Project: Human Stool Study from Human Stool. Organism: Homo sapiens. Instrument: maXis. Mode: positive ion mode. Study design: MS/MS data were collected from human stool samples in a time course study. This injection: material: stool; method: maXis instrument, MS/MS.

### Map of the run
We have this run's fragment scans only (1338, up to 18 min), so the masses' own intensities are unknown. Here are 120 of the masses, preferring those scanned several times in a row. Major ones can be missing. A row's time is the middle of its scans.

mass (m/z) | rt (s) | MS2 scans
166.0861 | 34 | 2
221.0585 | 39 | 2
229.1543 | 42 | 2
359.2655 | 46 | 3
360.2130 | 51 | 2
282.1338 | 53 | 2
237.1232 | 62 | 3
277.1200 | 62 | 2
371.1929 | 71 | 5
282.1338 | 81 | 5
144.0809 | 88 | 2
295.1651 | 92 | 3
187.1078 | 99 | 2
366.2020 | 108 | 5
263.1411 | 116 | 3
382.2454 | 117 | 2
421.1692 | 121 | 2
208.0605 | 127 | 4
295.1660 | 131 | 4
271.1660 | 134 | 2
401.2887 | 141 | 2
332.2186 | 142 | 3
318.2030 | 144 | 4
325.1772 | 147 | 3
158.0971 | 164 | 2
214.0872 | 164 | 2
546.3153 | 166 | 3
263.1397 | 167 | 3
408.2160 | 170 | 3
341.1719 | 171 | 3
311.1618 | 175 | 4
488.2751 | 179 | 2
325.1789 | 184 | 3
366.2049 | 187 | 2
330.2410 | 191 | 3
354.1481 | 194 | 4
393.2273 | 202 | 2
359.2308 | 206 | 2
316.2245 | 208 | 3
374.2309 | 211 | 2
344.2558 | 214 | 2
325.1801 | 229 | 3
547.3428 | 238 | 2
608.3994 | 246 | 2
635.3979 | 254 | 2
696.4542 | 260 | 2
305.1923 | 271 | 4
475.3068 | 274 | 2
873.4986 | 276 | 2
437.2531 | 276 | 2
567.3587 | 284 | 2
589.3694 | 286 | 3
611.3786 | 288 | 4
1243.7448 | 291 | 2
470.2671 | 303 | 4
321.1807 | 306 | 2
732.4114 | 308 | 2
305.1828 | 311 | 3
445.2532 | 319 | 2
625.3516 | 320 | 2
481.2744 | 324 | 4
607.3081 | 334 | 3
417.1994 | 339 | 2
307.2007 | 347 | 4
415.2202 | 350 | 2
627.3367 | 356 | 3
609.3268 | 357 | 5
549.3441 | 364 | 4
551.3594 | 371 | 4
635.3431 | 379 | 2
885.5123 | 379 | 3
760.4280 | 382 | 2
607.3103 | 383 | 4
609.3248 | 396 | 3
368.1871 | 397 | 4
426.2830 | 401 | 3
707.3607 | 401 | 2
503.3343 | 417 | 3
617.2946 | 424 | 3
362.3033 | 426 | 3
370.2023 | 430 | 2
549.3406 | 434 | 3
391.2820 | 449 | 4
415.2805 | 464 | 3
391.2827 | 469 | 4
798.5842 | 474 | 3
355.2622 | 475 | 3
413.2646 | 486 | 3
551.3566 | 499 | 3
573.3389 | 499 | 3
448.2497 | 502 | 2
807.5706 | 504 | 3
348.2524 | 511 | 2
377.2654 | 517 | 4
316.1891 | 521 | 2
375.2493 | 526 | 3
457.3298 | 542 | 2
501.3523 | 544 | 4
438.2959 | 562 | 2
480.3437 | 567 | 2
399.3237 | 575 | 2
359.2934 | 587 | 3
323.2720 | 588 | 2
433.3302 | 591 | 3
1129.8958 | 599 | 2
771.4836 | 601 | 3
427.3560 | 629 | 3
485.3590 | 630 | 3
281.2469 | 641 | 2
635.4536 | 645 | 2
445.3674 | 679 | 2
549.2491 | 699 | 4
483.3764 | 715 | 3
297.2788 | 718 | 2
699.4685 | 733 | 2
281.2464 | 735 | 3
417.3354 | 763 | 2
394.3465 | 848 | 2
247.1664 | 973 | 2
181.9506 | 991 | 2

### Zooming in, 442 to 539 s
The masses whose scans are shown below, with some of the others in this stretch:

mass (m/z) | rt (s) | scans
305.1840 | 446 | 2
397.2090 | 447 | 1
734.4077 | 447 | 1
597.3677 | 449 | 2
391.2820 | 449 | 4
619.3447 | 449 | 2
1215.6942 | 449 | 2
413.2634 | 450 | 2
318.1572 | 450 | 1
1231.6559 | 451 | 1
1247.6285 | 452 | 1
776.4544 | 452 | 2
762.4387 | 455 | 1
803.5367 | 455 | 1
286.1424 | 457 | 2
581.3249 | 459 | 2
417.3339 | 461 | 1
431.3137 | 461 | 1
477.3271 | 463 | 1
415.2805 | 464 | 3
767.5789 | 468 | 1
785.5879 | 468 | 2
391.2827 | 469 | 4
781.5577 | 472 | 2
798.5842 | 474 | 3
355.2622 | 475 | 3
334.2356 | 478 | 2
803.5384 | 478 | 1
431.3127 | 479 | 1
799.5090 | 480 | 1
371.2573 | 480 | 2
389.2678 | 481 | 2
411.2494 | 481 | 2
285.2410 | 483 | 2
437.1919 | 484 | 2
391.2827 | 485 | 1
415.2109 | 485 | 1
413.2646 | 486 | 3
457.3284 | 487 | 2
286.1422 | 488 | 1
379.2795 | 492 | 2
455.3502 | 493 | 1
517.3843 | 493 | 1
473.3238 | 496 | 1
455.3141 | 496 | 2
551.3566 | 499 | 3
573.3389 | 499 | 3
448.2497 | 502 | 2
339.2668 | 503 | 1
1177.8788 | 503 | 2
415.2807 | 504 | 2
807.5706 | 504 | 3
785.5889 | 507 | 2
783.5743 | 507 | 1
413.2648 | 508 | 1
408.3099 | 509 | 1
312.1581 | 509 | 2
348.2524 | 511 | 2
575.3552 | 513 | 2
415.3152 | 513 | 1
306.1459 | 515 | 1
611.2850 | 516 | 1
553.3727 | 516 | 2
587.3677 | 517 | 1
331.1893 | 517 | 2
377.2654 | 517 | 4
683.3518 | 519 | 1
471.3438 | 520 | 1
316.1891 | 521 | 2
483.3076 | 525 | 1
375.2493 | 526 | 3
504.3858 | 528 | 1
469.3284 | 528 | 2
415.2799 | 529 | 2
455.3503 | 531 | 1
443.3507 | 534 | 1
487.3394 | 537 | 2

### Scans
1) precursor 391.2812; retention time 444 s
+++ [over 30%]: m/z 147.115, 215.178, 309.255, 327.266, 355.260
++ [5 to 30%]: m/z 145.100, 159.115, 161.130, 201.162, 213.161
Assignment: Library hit: 12-Ketolithocholic acid; C24H38O4; [M+H]+; CC(CCC(=O)O)C1CCC2C3CCC4CC(O)CCC4(C)C3CC(=O)C12C. Compound class: Lipids and lipid-like molecules > Steroids and steroid derivatives.
Peak assignments:
  m/z 145.100 C11H13+
  m/z 147.115 C11H15+
  m/z 159.115 C12H15+
  m/z 161.130 C12H17+
  m/z 201.162 C15H21+ loss of C9H18O4
  m/z 213.161 C16H21+ loss of C8H18O4
  m/z 215.178 C16H23+ loss of C8H16O4
  m/z 309.255 C23H33+
  m/z 327.266 C23H35O+ loss of CH2O2 + H2O
  m/z 355.260 C24H35O2+ loss of 2 H2O

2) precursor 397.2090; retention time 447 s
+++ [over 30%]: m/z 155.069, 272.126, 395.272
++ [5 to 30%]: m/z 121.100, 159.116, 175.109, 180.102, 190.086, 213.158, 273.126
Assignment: Ion formula probably C23H29N2O4+. This scan alone may not settle the call. Estimated probability 0.70.
Peak assignments:
  m/z 121.100 C9H13+
  m/z 155.069 C8H11O3+
  m/z 159.116 C12H15+
  m/z 175.109 C12H15O+
  m/z 180.102 C10H14NO2+
  m/z 190.086 C11H12NO2+
  m/z 213.158 C11H21N2O2+ loss of C12H8O2
  m/z 272.126 C16H18NO3+ loss of C7H11NO

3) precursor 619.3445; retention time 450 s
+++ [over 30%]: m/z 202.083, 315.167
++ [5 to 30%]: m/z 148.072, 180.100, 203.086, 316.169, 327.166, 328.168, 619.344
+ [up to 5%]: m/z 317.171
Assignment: Likely Stercobilinogen, CCC1C(=O)NC(Cc2[nH]c(Cc3[nH]c(CC4NC(=O)C(C)C4CC)c(C)c3CCC(=O)O)c(CCC(=O)O)c2C)C1C (C33H48N4O6, [M+Na]+). Estimated probability 0.76.
Chance of each structure for C33H48N4O6 [M+Na]+:
  Stercobilinogen, CCC1C(=O)NC(Cc2[nH]c(Cc3[nH]c(CC4NC(=O)C(C)C4CC)c(C)c3CCC(=O)O)c(CCC(=O)O)c2C)C1C, p=76%
  something else, p=24%
Peak assignments:
  m/z 180.100 C10H14NO2+
  m/z 619.344 precursor

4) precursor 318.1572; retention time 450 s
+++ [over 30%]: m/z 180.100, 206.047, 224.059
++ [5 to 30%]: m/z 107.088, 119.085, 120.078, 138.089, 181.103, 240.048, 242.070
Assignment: By mass alone: 119.085 C9H11+.

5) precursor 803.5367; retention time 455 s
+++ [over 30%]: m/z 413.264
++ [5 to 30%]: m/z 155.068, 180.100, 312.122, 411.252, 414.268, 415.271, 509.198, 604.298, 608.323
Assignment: Ion formula probably C48H76NaO8+. Estimated probability 0.79. Class: Steroids and steroid derivatives.
Peak assignments:
  m/z 155.068 C6H12NaO3+
  m/z 411.252 C26H35O4+

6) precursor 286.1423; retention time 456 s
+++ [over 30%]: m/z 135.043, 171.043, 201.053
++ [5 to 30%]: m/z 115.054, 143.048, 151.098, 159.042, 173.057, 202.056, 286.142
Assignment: Neutral formula C17H19NO3 ([M+H]+); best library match Piperine, SMILES O=C(C=CC=Cc1ccc2c(c1)OCO2)N1CCCCC1. Regioisomers cannot be ruled out by MS2. Compound class: Alkaloids and derivatives.
Peak assignments:
  m/z 115.054 C9H7+ loss of C8H13NO3
  m/z 135.043 C8H7O2+ loss of C9H13NO
  m/z 143.048 C10H7O+ loss of C7H13NO2
  m/z 159.042 C10H7O2+ loss of C7H13NO
  m/z 171.043 C11H7O2+ loss of C6H13NO
  m/z 201.053 C12H9O3+ from *C(=O)C=CC=Cc1ccc2c(c1)OCO2
  m/z 286.142 precursor

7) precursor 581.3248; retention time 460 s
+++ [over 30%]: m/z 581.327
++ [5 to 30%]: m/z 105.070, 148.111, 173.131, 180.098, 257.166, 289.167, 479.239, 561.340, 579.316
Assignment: By mass alone: 148.111 C10H14N+, 105.070 C8H9+.

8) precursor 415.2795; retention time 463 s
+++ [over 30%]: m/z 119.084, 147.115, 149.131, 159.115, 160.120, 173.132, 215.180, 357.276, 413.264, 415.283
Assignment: Likely formula C24H40O4 ([M+Na]+, ion C24H40NaO4+). Estimated probability 1.00. Class: Steroids and steroid derivatives.
Peak assignments:
  m/z 119.084 C9H11+
  m/z 149.131 C11H17+
  m/z 173.132 C13H17+
  m/z 415.283 precursor

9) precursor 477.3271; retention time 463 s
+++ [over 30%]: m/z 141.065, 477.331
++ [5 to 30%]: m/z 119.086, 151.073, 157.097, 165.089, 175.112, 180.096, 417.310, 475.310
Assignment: Ion formula probably C27H45N2O5+. This scan alone may not settle the call. Estimated probability 0.75.
Peak assignments:
  m/z 141.065 C6H9N2O2+
  m/z 151.073 C9H11O2+
  m/z 157.097 C7H13N2O2+
  m/z 165.089 C10H13O2+
  m/z 175.112 C12H15O+
  m/z 417.310 C25H41N2O3+ loss of C2H4O2
  m/z 477.331 precursor

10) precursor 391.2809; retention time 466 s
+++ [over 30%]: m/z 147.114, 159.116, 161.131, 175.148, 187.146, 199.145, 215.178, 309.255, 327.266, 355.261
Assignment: Neutral formula C24H38O4 ([M+H]+); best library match 12-Ketolithocholic acid, SMILES CC(CCC(=O)O)C1CCC2C3CCC4CC(O)CCC4(C)C3CC(=O)C12C. Belongs to Lipids and lipid-like molecules > Steroids and steroid derivatives.
Peak assignments:
  m/z 159.116 C12H15+
  m/z 161.131 C12H17+
  m/z 175.148 C13H19+
  m/z 187.146 C14H19+
  m/z 215.178 C16H23+ loss of C8H16O4
  m/z 309.255 C23H33+
  m/z 327.266 C23H35O+ loss of CH2O2 + H2O
  m/z 355.261 C24H35O2+ loss of 2 H2O

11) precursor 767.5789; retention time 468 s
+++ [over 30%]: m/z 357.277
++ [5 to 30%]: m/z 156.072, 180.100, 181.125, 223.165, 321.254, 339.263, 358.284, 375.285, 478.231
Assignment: Likely formula C48H78O7 ([M+H]+, ion C48H79O7+). Estimated probability 0.74. Class: Steroids and steroid derivatives.
Peak assignments:
  m/z 321.254 C24H33+
  m/z 357.277 C24H37O2+
  m/z 375.285 C24H39O3+

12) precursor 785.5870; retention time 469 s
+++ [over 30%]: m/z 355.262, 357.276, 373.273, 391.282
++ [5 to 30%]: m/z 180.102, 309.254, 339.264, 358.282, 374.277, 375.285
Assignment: Comes out with scan 8, and the two masses fit one molecule, C24H40O4, as [M+Na]+ there and [2M+H]+ here. That would make the ion C48H81O8+.
Peak assignments:
  m/z 309.254 C23H33+
  m/z 339.264 C24H35O+
  m/z 355.262 C24H35O2+
  m/z 357.276 C24H37O2+
  m/z 373.273 C24H37O3+
  m/z 375.285 C24H39O3+
  m/z 391.282 C24H39O4+

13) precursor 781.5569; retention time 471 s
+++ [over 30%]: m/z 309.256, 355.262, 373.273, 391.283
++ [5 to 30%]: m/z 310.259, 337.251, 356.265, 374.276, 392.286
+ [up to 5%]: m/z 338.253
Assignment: Elutes with scan 10, and the two masses fit one molecule, C24H38O4, as [M+H]+ there and [2M+H]+ here. The ion is then C48H77O8+.
Peak assignments:
  m/z 309.256 C23H33+
  m/z 337.251 C24H33O+
  m/z 355.262 C24H35O2+
  m/z 373.273 C24H37O3+
  m/z 391.283 C24H39O4+

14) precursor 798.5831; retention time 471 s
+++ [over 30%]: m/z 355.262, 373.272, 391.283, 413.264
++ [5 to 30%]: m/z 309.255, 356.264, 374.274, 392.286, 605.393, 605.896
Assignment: Appears at about the same time as scan 10, and the two masses fit one molecule, C24H38O4, as [M+H]+ there and [2M+NH4]+ here. Likely 12-Ketolithocholic acid, CC(CCC(=O)O)C1CCC2C3CCC4CC(O)CCC4(C)C3CC(=O)C12C or a close isomer (C24H38O4, [2M+NH4]+). Estimated probability 0.71. Class: Steroids and steroid derivatives. This ion alone may not settle the call.
Peak assignments:
  m/z 309.255 C23H33+
  m/z 355.262 C24H35O2+
  m/z 373.272 C24H37O3+
  m/z 391.283 C24H39O4+
  m/z 413.264 C26H37O4+

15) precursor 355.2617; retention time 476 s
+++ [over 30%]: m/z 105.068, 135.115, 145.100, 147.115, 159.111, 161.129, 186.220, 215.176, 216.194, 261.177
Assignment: Composition C24H35O2+; not identified further. Much of the strong signal is not assigned to this ion.

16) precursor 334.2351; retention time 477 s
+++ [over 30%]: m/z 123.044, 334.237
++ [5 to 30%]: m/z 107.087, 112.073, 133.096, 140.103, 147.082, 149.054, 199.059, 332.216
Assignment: Ion formula probably C20H32NO3+.

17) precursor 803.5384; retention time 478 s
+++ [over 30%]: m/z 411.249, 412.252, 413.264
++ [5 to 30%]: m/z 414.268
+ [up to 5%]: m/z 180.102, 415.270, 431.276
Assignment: Composition C48H76NaO8+; not identified further. Estimated probability 1.00. Class: Steroids and steroid derivatives.

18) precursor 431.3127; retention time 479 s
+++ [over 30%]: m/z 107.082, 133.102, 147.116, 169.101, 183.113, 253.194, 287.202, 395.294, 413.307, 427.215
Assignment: Composition C27H43O4+; not identified further. Estimated probability 0.96. Class: Steroids and steroid derivatives. This scan alone may not settle the call.
Chance of each structure:
  CC(CCCC(C)C1CCC2C3C(O)CC4CC(O)C(O)CC4(C)C3CC(O)C12C)C(=O)O as [M+H-2H2O]+, p=12%
  CC1=C(CCC(C)CO)OC2CC3C4CCC5CC(O)CCC5(C)C4CC(=O)C3(C)C12 as [M+H]+, p=5%
  something else, p=83%
Peak assignments:
  m/z 147.116 C11H15+
  m/z 169.101 C13H13+
  m/z 253.194 C19H25+ loss of C8H18O4
  m/z 395.294 C27H39O2+ loss of 2 H2O

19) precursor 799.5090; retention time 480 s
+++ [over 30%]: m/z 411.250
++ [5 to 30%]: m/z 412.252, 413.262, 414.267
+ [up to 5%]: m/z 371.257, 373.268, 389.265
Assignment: Composition C48H72NaO8+; not identified further. Estimated probability 1.00. Class: Steroids and steroid derivatives.
Peak assignments:
  m/z 413.262 C24H38NaO4+

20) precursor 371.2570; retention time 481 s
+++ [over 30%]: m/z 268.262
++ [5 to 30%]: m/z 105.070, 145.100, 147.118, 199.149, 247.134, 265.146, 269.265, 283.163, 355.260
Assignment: Ion formula probably C24H35O3+. Much of the strong signal is not assigned to this ion.

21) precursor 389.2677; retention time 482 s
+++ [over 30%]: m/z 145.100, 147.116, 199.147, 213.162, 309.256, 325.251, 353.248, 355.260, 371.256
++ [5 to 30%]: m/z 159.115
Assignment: Composition C24H37O4+; not identified further. Estimated probability 1.00. Class: Steroids and steroid derivatives.
Peak assignments:
  m/z 145.100 C11H13+
  m/z 147.116 C11H15+
  m/z 159.115 C12H15+
  m/z 199.147 C15H19+ loss of C9H18O4
  m/z 213.162 C16H21+ loss of C8H16O4
  m/z 309.256 C23H33+ loss of CH4O4
  m/z 325.251 C23H33O+ loss of CH2O2 + H2O
  m/z 353.248 C24H33O2+ loss of 2 H2O
  m/z 371.256 C24H35O3+ loss of H2O

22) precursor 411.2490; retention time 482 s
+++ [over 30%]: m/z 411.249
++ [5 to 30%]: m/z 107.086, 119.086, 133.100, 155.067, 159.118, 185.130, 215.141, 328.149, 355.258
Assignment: Composition C24H36NaO4+; not identified further. This ion alone may not settle the call.

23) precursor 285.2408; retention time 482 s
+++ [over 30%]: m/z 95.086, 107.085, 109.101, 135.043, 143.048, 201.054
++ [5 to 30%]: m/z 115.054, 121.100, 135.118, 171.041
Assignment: Composition C17H33O3+; not identified further.

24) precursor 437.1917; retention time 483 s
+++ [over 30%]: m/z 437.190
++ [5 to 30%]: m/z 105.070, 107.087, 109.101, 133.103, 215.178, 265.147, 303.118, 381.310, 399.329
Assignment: Ion formula probably C24H30NaO6+. This ion alone may not settle the call.

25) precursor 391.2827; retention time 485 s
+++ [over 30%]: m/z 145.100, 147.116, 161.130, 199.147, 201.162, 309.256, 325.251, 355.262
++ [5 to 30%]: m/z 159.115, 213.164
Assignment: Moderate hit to 12-Ketolithocholic acid, CC(CCC(=O)O)C1CCC2C3CCC4CC(O)CCC4(C)C3CC(=O)C12C; C24H38O4 as [M+H]+. The formula is firmer than the structure. Belongs to Lipids and lipid-like molecules > Steroids and steroid derivatives.
Peak assignments:
  m/z 145.100 C11H13+
  m/z 147.116 C11H15+
  m/z 159.115 C12H15+
  m/z 161.130 C12H17+
  m/z 199.147 C15H19+ loss of C9H20O4
  m/z 201.162 C15H21+ loss of C9H18O4
  m/z 213.164 C16H21+ loss of C8H18O4
  m/z 309.256 C23H33+
  m/z 355.262 C24H35O2+ loss of 2 H2O

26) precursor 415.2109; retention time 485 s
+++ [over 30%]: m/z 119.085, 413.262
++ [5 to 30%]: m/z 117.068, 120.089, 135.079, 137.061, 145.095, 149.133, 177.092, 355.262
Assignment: Composition C24H31O6+; not identified further. Estimated probability 0.91.
Peak assignments:
  m/z 117.068 C9H9+
  m/z 119.085 C9H11+
  m/z 135.079 C9H11O+
  m/z 149.133 C11H17+

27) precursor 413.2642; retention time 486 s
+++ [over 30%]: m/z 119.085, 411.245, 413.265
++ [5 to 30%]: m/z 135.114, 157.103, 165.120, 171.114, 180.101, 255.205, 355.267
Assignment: Comes out with scan 25, and the two masses fit one molecule, C24H38O4, as [M+H]+ there and [M+Na]+ here. That would make the ion C24H38NaO4+.

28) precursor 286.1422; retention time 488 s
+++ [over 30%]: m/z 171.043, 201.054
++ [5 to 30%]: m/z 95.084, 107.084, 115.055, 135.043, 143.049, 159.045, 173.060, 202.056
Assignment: Composition C17H20NO3+; not identified further. Estimated probability 1.00. Class: Benzodioxoles.
Peak assignments:
  m/z 95.084 C7H11+ loss of C10H9NO3
  m/z 107.084 C8H11+ loss of C9H9NO3
  m/z 115.055 C9H7+ loss of C8H13NO3
  m/z 135.043 C8H7O2+ loss of C9H13NO
  m/z 143.049 C10H7O+ loss of C7H13NO2
  m/z 171.043 C11H7O2+ loss of C6H13NO
  m/z 201.054 C12H9O3+ loss of C5H11N

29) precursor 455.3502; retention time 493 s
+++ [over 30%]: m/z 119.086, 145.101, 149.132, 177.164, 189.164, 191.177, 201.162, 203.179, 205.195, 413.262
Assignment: Composition C30H47O3+; not identified further. Estimated probability 0.99.
Chance of each structure:
  Betulonic acid, C=C(C)C1CCC2(C(=O)O)CCC3(C)C(CCC4C5(C)CCC(=O)C(C)(C)C5CCC43C)C12 as [M+H]+, p=7%
  Corosolic acid, CC1CCC2(C(=O)O)CCC3(C)C(=CCC4C5(C)CC(O)C(O)C(C)(C)C5CCC43C)C2C1C as [M+H-H2O]+, p=4%
  3-Hydroxy-11-ursen-28,13-olide, CC1CCC23CCC4(C)C5(C)CCC6C(C)(C)C(O)CCC6(C)C5C=CC4(OC2=O)C3C1C as [M+H]+, p=4%
  Abruslactone A, CC12CC(OC1=O)C1(C)CCC3(C)C(=CCC4C5(C)CCC(O)C(C)(C)C5CCC43C)C1C2 as [M+H]+, p=3%
  something else, p=82%
Peak assignments:
  m/z 119.086 C9H11+
  m/z 145.101 C11H13+
  m/z 149.132 C11H17+
  m/z 177.164 C13H21+
  m/z 189.164 C14H21+
  m/z 191.177 C14H23+
  m/z 201.162 C15H21+
  m/z 203.179 C15H23+
  m/z 205.195 C15H25+

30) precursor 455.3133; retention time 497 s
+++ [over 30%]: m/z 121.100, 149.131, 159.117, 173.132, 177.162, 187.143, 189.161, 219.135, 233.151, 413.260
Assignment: Composition C29H43O4+; not identified further. This scan alone may not settle the call. Estimated probability 0.98.
Peak assignments:
  m/z 121.100 C9H13+
  m/z 149.131 C11H17+
  m/z 159.117 C12H15+
  m/z 173.132 C13H17+
  m/z 177.162 C13H21+
  m/z 189.161 C14H21+
  m/z 219.135 C14H19O2+
  m/z 233.151 C15H21O2+

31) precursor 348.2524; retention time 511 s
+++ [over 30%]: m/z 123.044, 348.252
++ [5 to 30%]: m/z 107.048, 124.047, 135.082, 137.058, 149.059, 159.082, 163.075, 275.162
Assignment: Composition C21H34NO3+; not identified further. Estimated probability 0.98. Class: Phenols.
Peak assignments:
  m/z 107.048 C7H7O+
  m/z 123.044 C7H7O2+
  m/z 137.058 C8H9O2+
  m/z 149.059 C9H9O2+ loss of C12H25NO
  m/z 163.075 C10H11O2+ loss of C11H23NO
  m/z 275.162 C17H23O3+ loss of C4H11N
  m/z 348.252 precursor

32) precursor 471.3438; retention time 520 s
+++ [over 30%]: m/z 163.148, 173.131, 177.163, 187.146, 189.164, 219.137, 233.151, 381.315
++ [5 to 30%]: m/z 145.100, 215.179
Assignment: Composition C30H47O4+; not identified further. Estimated probability 0.98.
Chance of each structure for C30H46O4 [M+H]+:
  C=C(C)C1CCC2(C(=O)O)CCC3(C)C(CCC4C5(C)CCC(=O)C(C)(C)C5C(O)CC43C)C12, p=7%
  CC12CC(OC1=O)C1(C)CCC3(C)C(=CCC4C5(C)CCC(O)C(C)(CO)C5CCC43C)C1C2, p=4%
  something else, p=89%
Peak assignments:
  m/z 145.100 C11H13+
  m/z 163.148 C12H19+
  m/z 173.131 C13H17+
  m/z 177.163 C13H21+
  m/z 187.146 C14H19+
  m/z 189.164 C14H21+
  m/z 215.179 C16H23+
  m/z 219.137 C14H19O2+
  m/z 233.151 C15H21O2+
  m/z 381.315 C27H41O+ loss of C3H6O3

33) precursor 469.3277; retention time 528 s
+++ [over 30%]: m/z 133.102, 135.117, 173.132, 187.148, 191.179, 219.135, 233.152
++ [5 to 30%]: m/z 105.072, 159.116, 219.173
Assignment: Composition C30H45O4+; not identified further. Estimated probability 1.00. Class: Prenol lipids.
Peak assignments:
  m/z 133.102 C10H13+
  m/z 135.117 C10H15+
  m/z 159.116 C12H15+
  m/z 173.132 C13H17+
  m/z 187.148 C14H19+
  m/z 191.179 C14H23+
  m/z 219.135 C14H19O2+
  m/z 219.173 C15H23O+
  m/z 233.152 C15H21O2+

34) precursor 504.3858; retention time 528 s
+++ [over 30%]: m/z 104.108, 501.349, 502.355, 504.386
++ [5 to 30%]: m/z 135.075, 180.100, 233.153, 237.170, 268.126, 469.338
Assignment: By mass alone: 104.108 C5H14NO+.

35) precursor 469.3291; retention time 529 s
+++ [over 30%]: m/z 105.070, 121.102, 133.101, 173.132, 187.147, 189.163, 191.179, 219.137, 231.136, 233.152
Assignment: Composition C30H45O4+; not identified further. Estimated probability 0.90.
Peak assignments:
  m/z 105.070 C8H9+
  m/z 133.101 C10H13+
  m/z 173.132 C13H17+
  m/z 187.147 C14H19+
  m/z 189.163 C14H21+
  m/z 191.179 C14H23+
  m/z 219.137 C14H19O2+
  m/z 231.136 C15H19O2+
  m/z 233.152 C15H21O2+

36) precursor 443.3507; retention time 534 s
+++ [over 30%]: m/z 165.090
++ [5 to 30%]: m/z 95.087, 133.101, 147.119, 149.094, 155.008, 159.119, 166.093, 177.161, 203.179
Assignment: Composition C29H47O3+; not identified further. Estimated probability 0.90.
Peak assignments:
  m/z 133.101 C10H13+
  m/z 149.094 C10H13O+
  m/z 165.090 C10H13O2+
  m/z 203.179 C15H23+

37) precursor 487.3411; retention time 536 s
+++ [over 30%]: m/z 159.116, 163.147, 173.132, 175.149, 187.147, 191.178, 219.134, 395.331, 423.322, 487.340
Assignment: Composition C30H47O5+; not identified further. Estimated probability 1.00.
Peak assignments:
  m/z 159.116 C12H15+
  m/z 163.147 C12H19+
  m/z 173.132 C13H17+
  m/z 175.149 C13H19+
  m/z 187.147 C14H19+
  m/z 191.178 C14H23+
  m/z 395.331 C28H43O+ loss of C2H4O4
  m/z 423.322 C29H43O2+ loss of CH2O2 + H2O
  m/z 487.340 precursor

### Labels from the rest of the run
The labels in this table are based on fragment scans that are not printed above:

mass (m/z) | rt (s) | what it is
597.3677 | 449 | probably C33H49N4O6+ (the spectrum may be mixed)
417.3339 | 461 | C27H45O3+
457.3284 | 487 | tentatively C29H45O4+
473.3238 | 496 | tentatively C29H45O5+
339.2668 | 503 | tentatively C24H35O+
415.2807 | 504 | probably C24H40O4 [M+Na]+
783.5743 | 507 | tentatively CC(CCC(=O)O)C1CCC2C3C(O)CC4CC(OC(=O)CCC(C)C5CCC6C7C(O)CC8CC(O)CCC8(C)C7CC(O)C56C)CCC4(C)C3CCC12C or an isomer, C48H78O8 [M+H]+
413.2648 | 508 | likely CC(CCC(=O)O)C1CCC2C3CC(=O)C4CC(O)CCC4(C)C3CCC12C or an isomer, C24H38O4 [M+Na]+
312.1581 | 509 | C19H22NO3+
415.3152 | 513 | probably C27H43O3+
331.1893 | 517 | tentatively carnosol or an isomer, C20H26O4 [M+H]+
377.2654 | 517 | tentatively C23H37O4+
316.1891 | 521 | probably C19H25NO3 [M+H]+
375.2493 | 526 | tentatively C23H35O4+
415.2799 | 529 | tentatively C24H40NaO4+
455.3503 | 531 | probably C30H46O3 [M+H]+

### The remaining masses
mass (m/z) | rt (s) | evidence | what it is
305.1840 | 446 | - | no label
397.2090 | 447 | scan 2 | tentatively C23H29N2O4+
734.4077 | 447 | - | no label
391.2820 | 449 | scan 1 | putatively 12-Ketolithocholic acid, C24H38O4 [M+H]+
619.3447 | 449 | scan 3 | likely Stercobilinogen, C33H48N4O6 [M+Na]+
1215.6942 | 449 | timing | probably [2M+Na]+ of the molecule that gives 619.3447 (likely Stercobilinogen)
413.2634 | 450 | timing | probably [M+Na]+ of the molecule that gives 391.2820 (putatively 12-Ketolithocholic acid)
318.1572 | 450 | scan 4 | no label
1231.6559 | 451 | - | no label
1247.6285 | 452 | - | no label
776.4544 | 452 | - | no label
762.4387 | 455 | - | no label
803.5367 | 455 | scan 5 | tentatively C48H76NaO8+
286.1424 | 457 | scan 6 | putatively Piperine, C17H19NO3 [M+H]+
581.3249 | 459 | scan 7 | no label
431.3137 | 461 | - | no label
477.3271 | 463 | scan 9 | tentatively C27H45N2O5+
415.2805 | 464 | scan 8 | probably C24H40O4 [M+Na]+
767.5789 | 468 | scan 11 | probably C48H78O7 [M+H]+
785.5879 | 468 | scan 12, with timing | probably [2M+H]+ of the molecule that gives 415.2805 (C24H40O4)
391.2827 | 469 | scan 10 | putatively 12-Ketolithocholic acid, C24H38O4 [M+H]+
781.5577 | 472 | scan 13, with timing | probably [2M+H]+ of the molecule that gives 391.2827 (putatively 12-Ketolithocholic acid)
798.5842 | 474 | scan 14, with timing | probably [2M+NH4]+ of the molecule that gives 391.2827 (putatively 12-Ketolithocholic acid)
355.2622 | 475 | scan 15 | probably C24H35O2+ (the spectrum may be mixed)
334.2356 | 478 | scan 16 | tentatively C20H32NO3+
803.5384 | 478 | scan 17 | C48H76NaO8+
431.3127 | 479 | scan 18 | probably C27H43O4+
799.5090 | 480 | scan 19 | C48H72NaO8+
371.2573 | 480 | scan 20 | tentatively C24H35O3+ (the spectrum may be mixed)
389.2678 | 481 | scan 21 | C24H37O4+
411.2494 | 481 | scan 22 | probably C24H36NaO4+
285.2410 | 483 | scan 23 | probably C17H33O3+
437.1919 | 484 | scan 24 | tentatively C24H30NaO6+
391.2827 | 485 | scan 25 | tentatively 12-Ketolithocholic acid or an isomer, C24H38O4 [M+H]+
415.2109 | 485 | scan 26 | C24H31O6+
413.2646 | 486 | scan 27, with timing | probably [M+Na]+ of the molecule that gives 391.2827 (tentatively 12-Ketolithocholic acid or an isomer)
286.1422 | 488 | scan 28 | C17H20NO3+
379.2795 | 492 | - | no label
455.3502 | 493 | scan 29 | C30H47O3+
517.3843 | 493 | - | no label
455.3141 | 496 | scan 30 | probably C29H43O4+
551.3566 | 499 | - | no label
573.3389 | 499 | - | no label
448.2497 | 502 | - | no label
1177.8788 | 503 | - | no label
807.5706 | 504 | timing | probably [2M+Na]+ of the molecule that gives 415.2807 (C24H40O4)
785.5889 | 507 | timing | probably [2M+H]+ of the molecule that gives 415.2807 (C24H40O4)
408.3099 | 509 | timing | probably [M+NH4]+ of the molecule that gives 413.2648 (C24H38O4)
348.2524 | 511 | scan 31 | C21H34NO3+
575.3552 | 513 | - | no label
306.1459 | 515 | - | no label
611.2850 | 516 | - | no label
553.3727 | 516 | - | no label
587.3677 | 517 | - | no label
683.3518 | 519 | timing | probably [2M+Na]+ of the molecule that gives 331.1893 (tentatively carnosol or an isomer)
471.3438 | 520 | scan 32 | C30H47O4+
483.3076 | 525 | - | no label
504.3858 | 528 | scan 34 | no label
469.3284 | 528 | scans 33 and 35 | C30H45O4+
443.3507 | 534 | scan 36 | C29H47O3+
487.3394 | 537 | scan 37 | C30H47O5+

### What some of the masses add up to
- At 449 s, 2 masses probably come from one molecule, putatively 12-Ketolithocholic acid (C24H38O4): 391.2820 [M+H]+ and 413.2634 [M+Na]+.
- At 449 s, 2 masses probably come from one molecule, likely Stercobilinogen (C33H48N4O6): 619.3447 [M+Na]+ and 1215.6942 [2M+Na]+.
- At 464 s, 2 masses probably come from one molecule, C24H40O4: 415.2805 [M+Na]+ and 785.5879 [2M+H]+.
- At 469 s, 3 masses probably come from one molecule, putatively 12-Ketolithocholic acid (C24H38O4): 391.2827 [M+H]+, 781.5577 [2M+H]+ and 798.5842 [2M+NH4]+.
- At 485 s, 2 masses probably come from one molecule, tentatively 12-Ketolithocholic acid or an isomer (C24H38O4): 391.2827 [M+H]+ and 413.2646 [M+Na]+.
- At 504 s, 3 masses probably come from one molecule, C24H40O4: 415.2807 [M+Na]+, 785.5889 [2M+H]+ and 807.5706 [2M+Na]+.
- At 508 s, 2 masses probably come from one molecule, likely CC(CCC(=O)O)C1CCC2C3CC(=O)C4CC(O)CCC4(C)C3CCC12C or an isomer (C24H38O4): 413.2648 [M+Na]+ and 408.3099 [M+NH4]+.
- At 517 s, 2 masses probably come from one molecule, tentatively carnosol or an isomer (C20H26O4): 331.1893 [M+H]+ and 683.3518 [2M+Na]+.